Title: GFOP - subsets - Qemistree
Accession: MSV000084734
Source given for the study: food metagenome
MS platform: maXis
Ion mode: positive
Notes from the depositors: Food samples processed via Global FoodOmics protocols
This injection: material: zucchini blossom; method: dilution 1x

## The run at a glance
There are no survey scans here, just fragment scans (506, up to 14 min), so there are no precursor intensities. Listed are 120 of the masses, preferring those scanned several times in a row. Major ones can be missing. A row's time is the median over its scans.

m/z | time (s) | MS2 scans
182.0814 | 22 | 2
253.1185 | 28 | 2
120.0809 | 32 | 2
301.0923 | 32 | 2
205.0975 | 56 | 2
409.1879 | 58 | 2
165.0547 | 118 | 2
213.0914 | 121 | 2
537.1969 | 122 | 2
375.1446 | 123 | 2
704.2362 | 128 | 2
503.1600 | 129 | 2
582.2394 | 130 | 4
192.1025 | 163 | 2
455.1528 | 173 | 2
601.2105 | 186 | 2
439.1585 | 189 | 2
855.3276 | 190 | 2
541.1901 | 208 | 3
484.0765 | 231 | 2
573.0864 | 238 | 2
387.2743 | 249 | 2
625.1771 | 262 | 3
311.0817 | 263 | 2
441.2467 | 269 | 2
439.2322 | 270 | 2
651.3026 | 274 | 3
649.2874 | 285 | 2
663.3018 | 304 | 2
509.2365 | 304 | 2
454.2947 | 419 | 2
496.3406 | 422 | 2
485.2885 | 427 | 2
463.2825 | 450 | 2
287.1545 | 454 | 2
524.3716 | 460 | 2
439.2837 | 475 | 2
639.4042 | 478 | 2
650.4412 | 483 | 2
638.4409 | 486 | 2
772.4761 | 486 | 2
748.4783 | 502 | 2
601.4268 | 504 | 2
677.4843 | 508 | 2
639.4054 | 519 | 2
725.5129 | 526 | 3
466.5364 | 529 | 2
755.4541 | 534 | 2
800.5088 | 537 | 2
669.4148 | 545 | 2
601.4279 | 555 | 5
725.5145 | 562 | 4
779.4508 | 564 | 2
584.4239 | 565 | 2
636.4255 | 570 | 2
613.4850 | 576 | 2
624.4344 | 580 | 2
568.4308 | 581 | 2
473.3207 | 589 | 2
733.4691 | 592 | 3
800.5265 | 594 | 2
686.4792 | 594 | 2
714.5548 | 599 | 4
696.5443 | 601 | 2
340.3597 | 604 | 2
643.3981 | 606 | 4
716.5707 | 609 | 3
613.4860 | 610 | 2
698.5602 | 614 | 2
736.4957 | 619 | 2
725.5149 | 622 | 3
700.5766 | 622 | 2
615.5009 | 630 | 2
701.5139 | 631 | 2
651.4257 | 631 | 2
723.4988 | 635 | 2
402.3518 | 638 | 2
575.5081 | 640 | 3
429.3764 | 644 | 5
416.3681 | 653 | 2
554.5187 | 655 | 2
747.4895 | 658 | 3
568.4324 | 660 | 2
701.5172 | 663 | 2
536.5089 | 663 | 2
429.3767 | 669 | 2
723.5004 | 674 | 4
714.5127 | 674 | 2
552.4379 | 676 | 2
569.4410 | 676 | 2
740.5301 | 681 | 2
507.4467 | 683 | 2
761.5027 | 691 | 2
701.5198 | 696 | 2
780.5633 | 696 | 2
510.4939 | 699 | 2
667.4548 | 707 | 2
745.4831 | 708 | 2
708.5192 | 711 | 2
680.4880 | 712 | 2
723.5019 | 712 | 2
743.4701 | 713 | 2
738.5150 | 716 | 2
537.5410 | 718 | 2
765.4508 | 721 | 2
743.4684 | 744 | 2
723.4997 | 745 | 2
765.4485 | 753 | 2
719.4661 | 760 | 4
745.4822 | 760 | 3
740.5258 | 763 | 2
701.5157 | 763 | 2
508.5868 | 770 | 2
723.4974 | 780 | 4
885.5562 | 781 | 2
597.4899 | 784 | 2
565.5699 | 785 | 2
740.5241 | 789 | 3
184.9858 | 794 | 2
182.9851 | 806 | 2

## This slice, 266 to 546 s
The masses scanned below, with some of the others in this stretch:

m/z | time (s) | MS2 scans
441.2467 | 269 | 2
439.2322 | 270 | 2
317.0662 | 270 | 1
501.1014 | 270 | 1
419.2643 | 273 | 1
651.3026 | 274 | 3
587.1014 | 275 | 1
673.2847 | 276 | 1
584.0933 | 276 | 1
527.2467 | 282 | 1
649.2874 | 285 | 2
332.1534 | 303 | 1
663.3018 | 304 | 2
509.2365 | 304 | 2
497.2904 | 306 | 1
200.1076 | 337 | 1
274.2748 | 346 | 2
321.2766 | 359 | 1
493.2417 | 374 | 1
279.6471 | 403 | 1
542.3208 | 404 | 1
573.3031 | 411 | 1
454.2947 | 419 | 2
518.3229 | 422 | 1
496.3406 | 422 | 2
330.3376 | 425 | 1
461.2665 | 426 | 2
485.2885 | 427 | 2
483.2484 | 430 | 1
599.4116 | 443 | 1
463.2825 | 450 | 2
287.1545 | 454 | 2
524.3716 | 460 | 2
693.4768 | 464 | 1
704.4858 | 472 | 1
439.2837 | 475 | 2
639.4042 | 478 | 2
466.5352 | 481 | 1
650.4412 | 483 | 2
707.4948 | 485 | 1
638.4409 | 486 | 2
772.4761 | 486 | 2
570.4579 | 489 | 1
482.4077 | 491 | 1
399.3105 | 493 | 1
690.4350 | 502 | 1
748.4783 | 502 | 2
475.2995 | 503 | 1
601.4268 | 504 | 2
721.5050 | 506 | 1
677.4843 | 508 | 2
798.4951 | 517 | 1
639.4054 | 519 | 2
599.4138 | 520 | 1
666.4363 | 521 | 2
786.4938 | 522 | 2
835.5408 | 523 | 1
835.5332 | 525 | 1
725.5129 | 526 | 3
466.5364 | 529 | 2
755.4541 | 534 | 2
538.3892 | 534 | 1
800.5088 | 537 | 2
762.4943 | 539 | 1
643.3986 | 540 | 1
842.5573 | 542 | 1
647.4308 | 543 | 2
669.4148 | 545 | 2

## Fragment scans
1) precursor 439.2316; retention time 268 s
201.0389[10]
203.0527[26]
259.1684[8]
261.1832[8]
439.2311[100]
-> Peaks explained: 203.0527 C6H12NaO6+, 201.0389 C8H9O6+. C21H36NaO8+; most likely C21H36O8 as [M+Na]+. No structure assigned. (p = 1.00) Class: Prenol lipids.

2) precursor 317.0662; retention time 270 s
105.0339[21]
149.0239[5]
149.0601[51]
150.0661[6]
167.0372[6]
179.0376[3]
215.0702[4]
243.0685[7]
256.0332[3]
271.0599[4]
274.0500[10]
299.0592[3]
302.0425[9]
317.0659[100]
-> Assigned ions: 271.0599 C15H11O5+, 215.0702 C13H11O3+, 149.0601 C9H9O2+, 149.0239 C8H5O3+, 105.0339 C7H5O+. Best ion formula, uncertain: C16H13O7+. (p = 0.76)

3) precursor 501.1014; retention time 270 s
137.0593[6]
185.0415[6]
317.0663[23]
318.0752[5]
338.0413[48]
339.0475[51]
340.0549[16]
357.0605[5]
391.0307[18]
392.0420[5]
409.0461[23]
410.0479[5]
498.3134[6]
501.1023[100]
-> Precursor loses C6H10O5 to 339.0475. Peaks explained: 391.0307 C17H11O11+, 339.0475 C16H12NaO7+, 317.0663 C16H13O7+. C22H22NaO12+; most likely C22H22O12 as [M+Na]+. No structure assigned. (p = 0.96). Class: Flavonoids.
Structure candidates for C22H22O12 [M+Na]+, most likely first: Rhamnetin 3-galactoside, COc1cc(O)c2c(=O)c(OC3OC(CO)C(O)C(O)C3O)c(-c3ccc(O)c(O)c3)oc2c1, p=22% | Isorhamnetin-3-O-glucoside, COc1cc(-c2oc3cc(O)cc(O)c3c(=O)c2OC2OC(CO)C(O)C(O)C2O)ccc1O, p=20% | none of these, p=58%

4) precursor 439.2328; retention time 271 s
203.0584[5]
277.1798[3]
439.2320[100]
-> Precursor loses C6H10O5 to 277.1798. Composition C21H36NaO8+; not identified further. This scan alone may not settle the call.

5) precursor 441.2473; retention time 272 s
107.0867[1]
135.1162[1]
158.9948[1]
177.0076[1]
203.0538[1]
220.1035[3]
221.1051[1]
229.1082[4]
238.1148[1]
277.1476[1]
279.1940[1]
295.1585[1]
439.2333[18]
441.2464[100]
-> Best ion formula, uncertain: C21H38NaO8+. This scan alone may not settle the call.

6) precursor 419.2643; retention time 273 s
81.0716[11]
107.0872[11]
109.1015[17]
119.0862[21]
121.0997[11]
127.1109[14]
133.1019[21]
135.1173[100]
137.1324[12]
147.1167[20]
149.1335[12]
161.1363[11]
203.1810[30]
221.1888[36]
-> Low-mass fragments fit 147.1167 C11H15+, 135.1173 C10H15+, 133.1019 C10H13+, 119.0862 C9H11+, 109.1015 C8H13+.

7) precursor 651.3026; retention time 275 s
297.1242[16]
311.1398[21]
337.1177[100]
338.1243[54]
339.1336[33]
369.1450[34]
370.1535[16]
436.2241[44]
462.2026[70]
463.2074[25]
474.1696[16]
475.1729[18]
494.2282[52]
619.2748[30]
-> Precursor loses CH4O to 619.2748. Assigned product ions: 462.2026 C26H28N3O5+, 338.1243 C16H20NO7+, 337.1177 C19H17N2O4+. Best ion formula, uncertain: C34H43N4O9+. (p = 0.54)

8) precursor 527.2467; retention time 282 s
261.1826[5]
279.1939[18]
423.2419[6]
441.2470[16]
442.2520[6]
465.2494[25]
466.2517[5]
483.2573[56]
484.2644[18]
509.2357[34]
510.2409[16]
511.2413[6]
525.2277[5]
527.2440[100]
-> Precursor loses H2O to 509.2357, CO2 to 483.2573, C3H2O3 to 441.2470. Fragments: 509.2357 C24H38NaO10+, 483.2573 C23H40NaO9+, 279.1939 C15H28NaO3+. C24H40NaO11+; most likely C24H40O11 as [M+Na]+. No structure assigned. (p = 0.82)

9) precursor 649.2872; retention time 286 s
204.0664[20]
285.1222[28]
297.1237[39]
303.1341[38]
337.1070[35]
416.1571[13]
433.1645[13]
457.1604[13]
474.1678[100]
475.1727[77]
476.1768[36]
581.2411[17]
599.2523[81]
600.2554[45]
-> Assigned product ions: 599.2523 C33H35N4O7+, 475.1727 C23H27N2O9+. C34H41N4O9+; most likely C34H40N4O9 as [M+H]+. No structure assigned. (p = 0.96) Class: Tetrapyrroles and derivatives.

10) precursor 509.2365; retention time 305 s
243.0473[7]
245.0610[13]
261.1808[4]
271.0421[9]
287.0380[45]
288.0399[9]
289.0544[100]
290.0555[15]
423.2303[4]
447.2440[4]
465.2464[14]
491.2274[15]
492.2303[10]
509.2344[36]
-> Fragments: 491.2274 C24H36NaO9+, 465.2464 C23H38NaO8+, 287.0380 C9H12NaO9+, 245.0610 C17H9O2+. C24H38NaO10+; most likely C24H38O10 as [M+Na]+. No structure assigned. (p = 0.96)

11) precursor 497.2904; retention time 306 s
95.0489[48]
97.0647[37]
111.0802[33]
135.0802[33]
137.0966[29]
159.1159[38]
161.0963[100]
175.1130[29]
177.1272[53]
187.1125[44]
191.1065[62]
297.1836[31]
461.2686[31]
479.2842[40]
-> Assigned product ions: 191.1065 C12H15O2+, 161.0963 C11H13O+. Composition C30H41O6+; not identified further. (p = 1.00) Class: Steroids and steroid derivatives.

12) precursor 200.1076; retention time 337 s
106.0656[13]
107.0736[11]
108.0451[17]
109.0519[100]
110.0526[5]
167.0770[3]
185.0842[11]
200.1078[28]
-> C13H14NO+; most likely C13H13NO as [M+H]+. No structure assigned. (p = 1.00) Class: Benzene and substituted derivatives.

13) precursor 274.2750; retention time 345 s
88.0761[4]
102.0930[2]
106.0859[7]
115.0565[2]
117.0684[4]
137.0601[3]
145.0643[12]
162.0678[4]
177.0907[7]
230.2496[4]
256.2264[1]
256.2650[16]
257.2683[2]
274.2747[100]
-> Precursor loses H2O to 256.2650. Composition C16H36NO2+; not identified further. This scan alone may not settle the call.

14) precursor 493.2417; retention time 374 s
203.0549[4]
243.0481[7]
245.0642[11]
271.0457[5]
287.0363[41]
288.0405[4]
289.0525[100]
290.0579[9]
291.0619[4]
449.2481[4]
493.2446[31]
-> Fragments: 289.0525 C9H14NaO9+, 287.0363 C9H12NaO9+, 245.0642 C8H14NaO7+. Best ion formula, uncertain: C24H38NaO9+. (p = 0.68)

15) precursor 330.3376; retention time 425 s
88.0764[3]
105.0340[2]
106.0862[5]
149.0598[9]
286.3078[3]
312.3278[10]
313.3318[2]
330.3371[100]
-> Composition C20H44NO2+; not identified further. (p = 1.00)

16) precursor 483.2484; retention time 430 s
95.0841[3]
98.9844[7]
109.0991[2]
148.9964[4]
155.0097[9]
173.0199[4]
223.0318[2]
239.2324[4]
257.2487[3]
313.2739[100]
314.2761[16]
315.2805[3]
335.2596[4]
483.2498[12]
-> C23H41NaO7P+; most likely C23H41O7P as [M+Na]+. No structure assigned. (p = 0.81). Class: Glycerophospholipids.
Structure candidates for C23H41O7P [M+Na]+, most likely first: CCC=CCC=CCC=CCCCCCCCC(=O)OCC(O)COP(=O)(O)OCC, p=49% | none of these, p=51%

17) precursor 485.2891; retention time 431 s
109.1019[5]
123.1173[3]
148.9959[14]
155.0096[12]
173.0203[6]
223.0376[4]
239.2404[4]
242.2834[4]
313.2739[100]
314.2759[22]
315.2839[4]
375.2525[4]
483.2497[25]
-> Fragment formulas: 313.2739 C19H37O3+, 223.0376 C7H12O6P+, 173.0203 C3H10O6P+, 155.0096 C3H8O5P+, 109.1019 C8H13+. Probably LPG 16:0, C22H45O9P, as [M+H]+. (p = 0.76)

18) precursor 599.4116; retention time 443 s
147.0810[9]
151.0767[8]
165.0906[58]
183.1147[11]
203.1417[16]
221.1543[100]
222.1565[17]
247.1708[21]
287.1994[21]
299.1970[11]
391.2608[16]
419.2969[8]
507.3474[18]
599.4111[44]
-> Fragment formulas: 287.1994 C19H27O2+, 247.1708 C16H23O2+, 221.1543 C14H21O2+, 165.0906 C10H13O2+. Best ion formula, uncertain: C40H55O4+. (p = 0.76) Class: Prenol lipids.

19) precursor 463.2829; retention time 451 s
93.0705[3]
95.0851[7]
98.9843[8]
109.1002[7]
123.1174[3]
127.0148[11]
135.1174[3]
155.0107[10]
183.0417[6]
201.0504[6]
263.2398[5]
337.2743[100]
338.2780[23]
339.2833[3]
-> Assigned ions: 337.2743 C21H37O3+, 127.0148 C2H8O4P+. [M+H]+ of C23H43O7P; a weak lead is CCCCCC=CCC=CCCCCCCCC(=O)OCC(O)COP(=O)(O)OCC or something close to it. (p = 0.53). Class: Glycerophospholipids.
Structure candidates for C23H43O7P [M+H]+, most likely first: CCCCCC=CCC=CCCCCCCCC(=O)OCC(O)COP(=O)(O)OCC, p=41% | CCCCCC=CCC=CCCCCCCCC(=O)OC(CO)COP(=O)(O)OCC (in silico), p=5% | none of these, p=54%

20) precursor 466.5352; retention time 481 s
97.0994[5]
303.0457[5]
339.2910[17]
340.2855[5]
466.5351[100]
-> Best ion formula, uncertain: C32H68N+.

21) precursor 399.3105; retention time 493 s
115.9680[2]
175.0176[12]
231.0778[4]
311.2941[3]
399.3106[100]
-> Best ion formula, uncertain: C23H43O5+. May be an in-source fragment.

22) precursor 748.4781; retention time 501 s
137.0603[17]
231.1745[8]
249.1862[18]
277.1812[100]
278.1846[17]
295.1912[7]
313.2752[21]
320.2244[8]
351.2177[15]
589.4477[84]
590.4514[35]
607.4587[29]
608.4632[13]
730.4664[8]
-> Precursor loses C2H8NO4P to 607.4587. Peaks explained: 607.4587 C36H63O7+, 589.4477 C36H61O6+, 313.2752 C19H37O3+, 277.1812 C17H25O3+, 249.1862 C16H25O2+, 137.0603 C8H9O2+. Best ion formula, uncertain: C38H71NO11P+.

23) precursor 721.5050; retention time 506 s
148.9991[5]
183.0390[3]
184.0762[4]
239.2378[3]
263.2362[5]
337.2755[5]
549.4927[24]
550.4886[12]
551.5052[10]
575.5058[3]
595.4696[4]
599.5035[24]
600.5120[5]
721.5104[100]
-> Unknown.

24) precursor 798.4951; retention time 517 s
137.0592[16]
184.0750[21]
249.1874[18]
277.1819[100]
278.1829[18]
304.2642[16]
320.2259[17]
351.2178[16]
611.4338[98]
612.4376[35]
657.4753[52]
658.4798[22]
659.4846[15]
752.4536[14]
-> Precursor loses C2H6O to 752.4536, C2H8NO4P to 657.4753.

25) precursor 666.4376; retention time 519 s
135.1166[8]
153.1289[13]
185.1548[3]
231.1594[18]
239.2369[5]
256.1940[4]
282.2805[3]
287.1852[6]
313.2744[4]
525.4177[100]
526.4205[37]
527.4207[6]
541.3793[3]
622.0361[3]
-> Precursor loses C2H8NO4P to 525.4177. Low-mass fragments fit 135.1166 C10H15+.

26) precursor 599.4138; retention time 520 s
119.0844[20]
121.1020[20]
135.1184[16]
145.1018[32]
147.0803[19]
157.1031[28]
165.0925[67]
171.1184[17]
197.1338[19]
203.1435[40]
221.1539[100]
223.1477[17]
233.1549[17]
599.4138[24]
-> Peaks explained: 221.1539 C14H21O2+, 203.1435 C14H19O+, 145.1018 C11H13+, 121.1020 C9H13+. Best ion formula, uncertain: C40H55O4+. (p = 0.89) Class: Prenol lipids.

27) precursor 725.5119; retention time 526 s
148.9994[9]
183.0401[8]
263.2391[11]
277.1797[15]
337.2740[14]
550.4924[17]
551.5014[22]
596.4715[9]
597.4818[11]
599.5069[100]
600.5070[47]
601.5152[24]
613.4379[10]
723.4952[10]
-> Fragment formulas: 599.5069 C39H67O4+, 551.5014 C35H67O4+. C41H74O8P+; most likely C41H73O8P as [M+H]+. No structure assigned. (p = 0.93)

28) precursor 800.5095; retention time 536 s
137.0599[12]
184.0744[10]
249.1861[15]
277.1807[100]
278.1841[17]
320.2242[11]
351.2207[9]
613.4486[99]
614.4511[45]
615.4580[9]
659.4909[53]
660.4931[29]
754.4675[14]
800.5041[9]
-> Precursor loses C2H6O to 754.4675, C2H8NO4P to 659.4909.

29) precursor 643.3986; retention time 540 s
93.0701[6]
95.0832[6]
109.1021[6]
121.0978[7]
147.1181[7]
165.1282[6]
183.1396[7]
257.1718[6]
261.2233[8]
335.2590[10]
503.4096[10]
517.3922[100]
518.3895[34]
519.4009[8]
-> Low-mass fragments fit 165.1282 C11H17O+, 109.1021 C8H13+, 93.0701 C7H9+.

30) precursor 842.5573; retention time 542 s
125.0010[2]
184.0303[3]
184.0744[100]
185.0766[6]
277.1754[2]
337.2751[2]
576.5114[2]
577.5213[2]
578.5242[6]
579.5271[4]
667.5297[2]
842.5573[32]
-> Best ion formula, uncertain: C45H81NO11P+. (p = 0.58)

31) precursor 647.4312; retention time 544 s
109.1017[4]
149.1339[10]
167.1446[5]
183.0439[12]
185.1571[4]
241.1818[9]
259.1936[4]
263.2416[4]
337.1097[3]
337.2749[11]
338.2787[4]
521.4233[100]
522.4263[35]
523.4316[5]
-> Fragment formulas: 521.4233 C32H57O5+, 337.2749 C21H37O3+, 183.0439 C12H7O2+. C34H64O9P+; most likely C34H63O9P as [M+H]+. No structure assigned. (p = 0.74).
Structure candidates for C34H63O9P [M+H]+, most likely first: CCCCCC=CCC=CCCCCCCCC(=O)OC(COC(=O)CCCCCCCCCCO)COP(=O)(O)OCC (in silico), p=11% | CCCCCC=CCC=CCCCCCCCC(=O)OCC(COP(=O)(O)OCC)OC(=O)CCCCCCCCCCO (in silico), p=5% | none of these, p=84%

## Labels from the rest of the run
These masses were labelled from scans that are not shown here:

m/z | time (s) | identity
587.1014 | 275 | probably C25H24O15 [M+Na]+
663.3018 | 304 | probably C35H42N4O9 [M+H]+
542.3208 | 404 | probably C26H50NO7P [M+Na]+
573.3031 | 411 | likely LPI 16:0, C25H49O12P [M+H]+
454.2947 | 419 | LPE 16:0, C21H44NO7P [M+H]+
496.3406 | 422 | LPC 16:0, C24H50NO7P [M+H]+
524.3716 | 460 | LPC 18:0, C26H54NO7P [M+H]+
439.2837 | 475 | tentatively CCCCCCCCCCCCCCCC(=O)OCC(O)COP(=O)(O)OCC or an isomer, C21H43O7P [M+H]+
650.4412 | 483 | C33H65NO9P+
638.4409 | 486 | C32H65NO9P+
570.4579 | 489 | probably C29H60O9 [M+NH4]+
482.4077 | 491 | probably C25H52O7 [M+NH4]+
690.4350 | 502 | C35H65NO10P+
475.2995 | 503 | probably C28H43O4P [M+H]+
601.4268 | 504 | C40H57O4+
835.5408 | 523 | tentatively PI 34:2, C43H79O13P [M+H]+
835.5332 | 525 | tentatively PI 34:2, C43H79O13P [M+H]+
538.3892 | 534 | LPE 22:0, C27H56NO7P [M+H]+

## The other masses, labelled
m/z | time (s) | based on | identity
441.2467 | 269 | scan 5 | tentatively C21H38NaO8+
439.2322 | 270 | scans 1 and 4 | probably C21H36O8 [M+Na]+
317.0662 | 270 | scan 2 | tentatively C16H13O7+
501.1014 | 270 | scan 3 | probably C22H22O12 [M+Na]+
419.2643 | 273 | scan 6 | unassigned
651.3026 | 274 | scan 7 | tentatively C34H43N4O9+
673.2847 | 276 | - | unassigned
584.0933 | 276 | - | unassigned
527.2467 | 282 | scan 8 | probably C24H40O11 [M+Na]+
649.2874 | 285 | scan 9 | probably C34H40N4O9 [M+H]+
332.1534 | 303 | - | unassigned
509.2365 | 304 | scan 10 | probably C24H38O10 [M+Na]+
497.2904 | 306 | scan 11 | C30H41O6+
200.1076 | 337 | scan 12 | probably C13H13NO [M+H]+
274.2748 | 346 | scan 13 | probably C16H36NO2+
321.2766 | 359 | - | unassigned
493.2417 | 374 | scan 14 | tentatively C24H38NaO9+
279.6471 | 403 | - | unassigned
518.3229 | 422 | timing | probably [M+Na]+ of the molecule that gives 496.3406 (LPC 16:0)
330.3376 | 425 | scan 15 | C20H44NO2+
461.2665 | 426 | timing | probably [M+H]+ of the molecule that gives 483.2484 (C23H41O7P)
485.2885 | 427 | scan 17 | likely LPG 16:0, C22H45O9P [M+H]+
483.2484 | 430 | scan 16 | probably C23H41O7P [M+Na]+
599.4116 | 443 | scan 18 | tentatively C40H55O4+
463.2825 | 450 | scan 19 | tentatively CCCCCC=CCC=CCCCCCCCC(=O)OCC(O)COP(=O)(O)OCC or an isomer, C23H43O7P [M+H]+
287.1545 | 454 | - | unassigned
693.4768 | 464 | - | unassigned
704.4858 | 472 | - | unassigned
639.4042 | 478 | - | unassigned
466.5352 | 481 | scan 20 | tentatively C32H68N+
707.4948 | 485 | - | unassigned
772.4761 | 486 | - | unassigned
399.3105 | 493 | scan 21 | tentatively C23H43O5+
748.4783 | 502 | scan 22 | tentatively C38H71NO11P+
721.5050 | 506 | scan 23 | unassigned
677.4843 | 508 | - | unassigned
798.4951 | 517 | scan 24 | unassigned
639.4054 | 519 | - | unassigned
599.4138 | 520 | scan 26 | tentatively C40H55O4+
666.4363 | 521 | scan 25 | unassigned
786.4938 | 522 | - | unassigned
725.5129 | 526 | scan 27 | probably C41H73O8P [M+H]+
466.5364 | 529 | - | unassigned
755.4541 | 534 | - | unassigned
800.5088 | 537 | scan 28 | unassigned
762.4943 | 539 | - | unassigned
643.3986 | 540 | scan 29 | unassigned
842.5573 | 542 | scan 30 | tentatively C45H81NO11P+
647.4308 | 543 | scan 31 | probably C34H63O9P [M+H]+
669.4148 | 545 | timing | probably [M+Na]+ of the molecule that gives 647.4308 (C34H63O9P)

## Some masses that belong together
- At 422 s, 2 masses probably come from one molecule, LPC 16:0 (C24H50NO7P): 496.3406 [M+H]+ and 518.3229 [M+Na]+.
- At 430 s, 2 masses probably come from one molecule, C23H41O7P: 483.2484 [M+Na]+ and 461.2665 [M+H]+.
- At 543 s, 2 masses probably come from one molecule, C34H63O9P: 647.4308 [M+H]+ and 669.4148 [M+Na]+.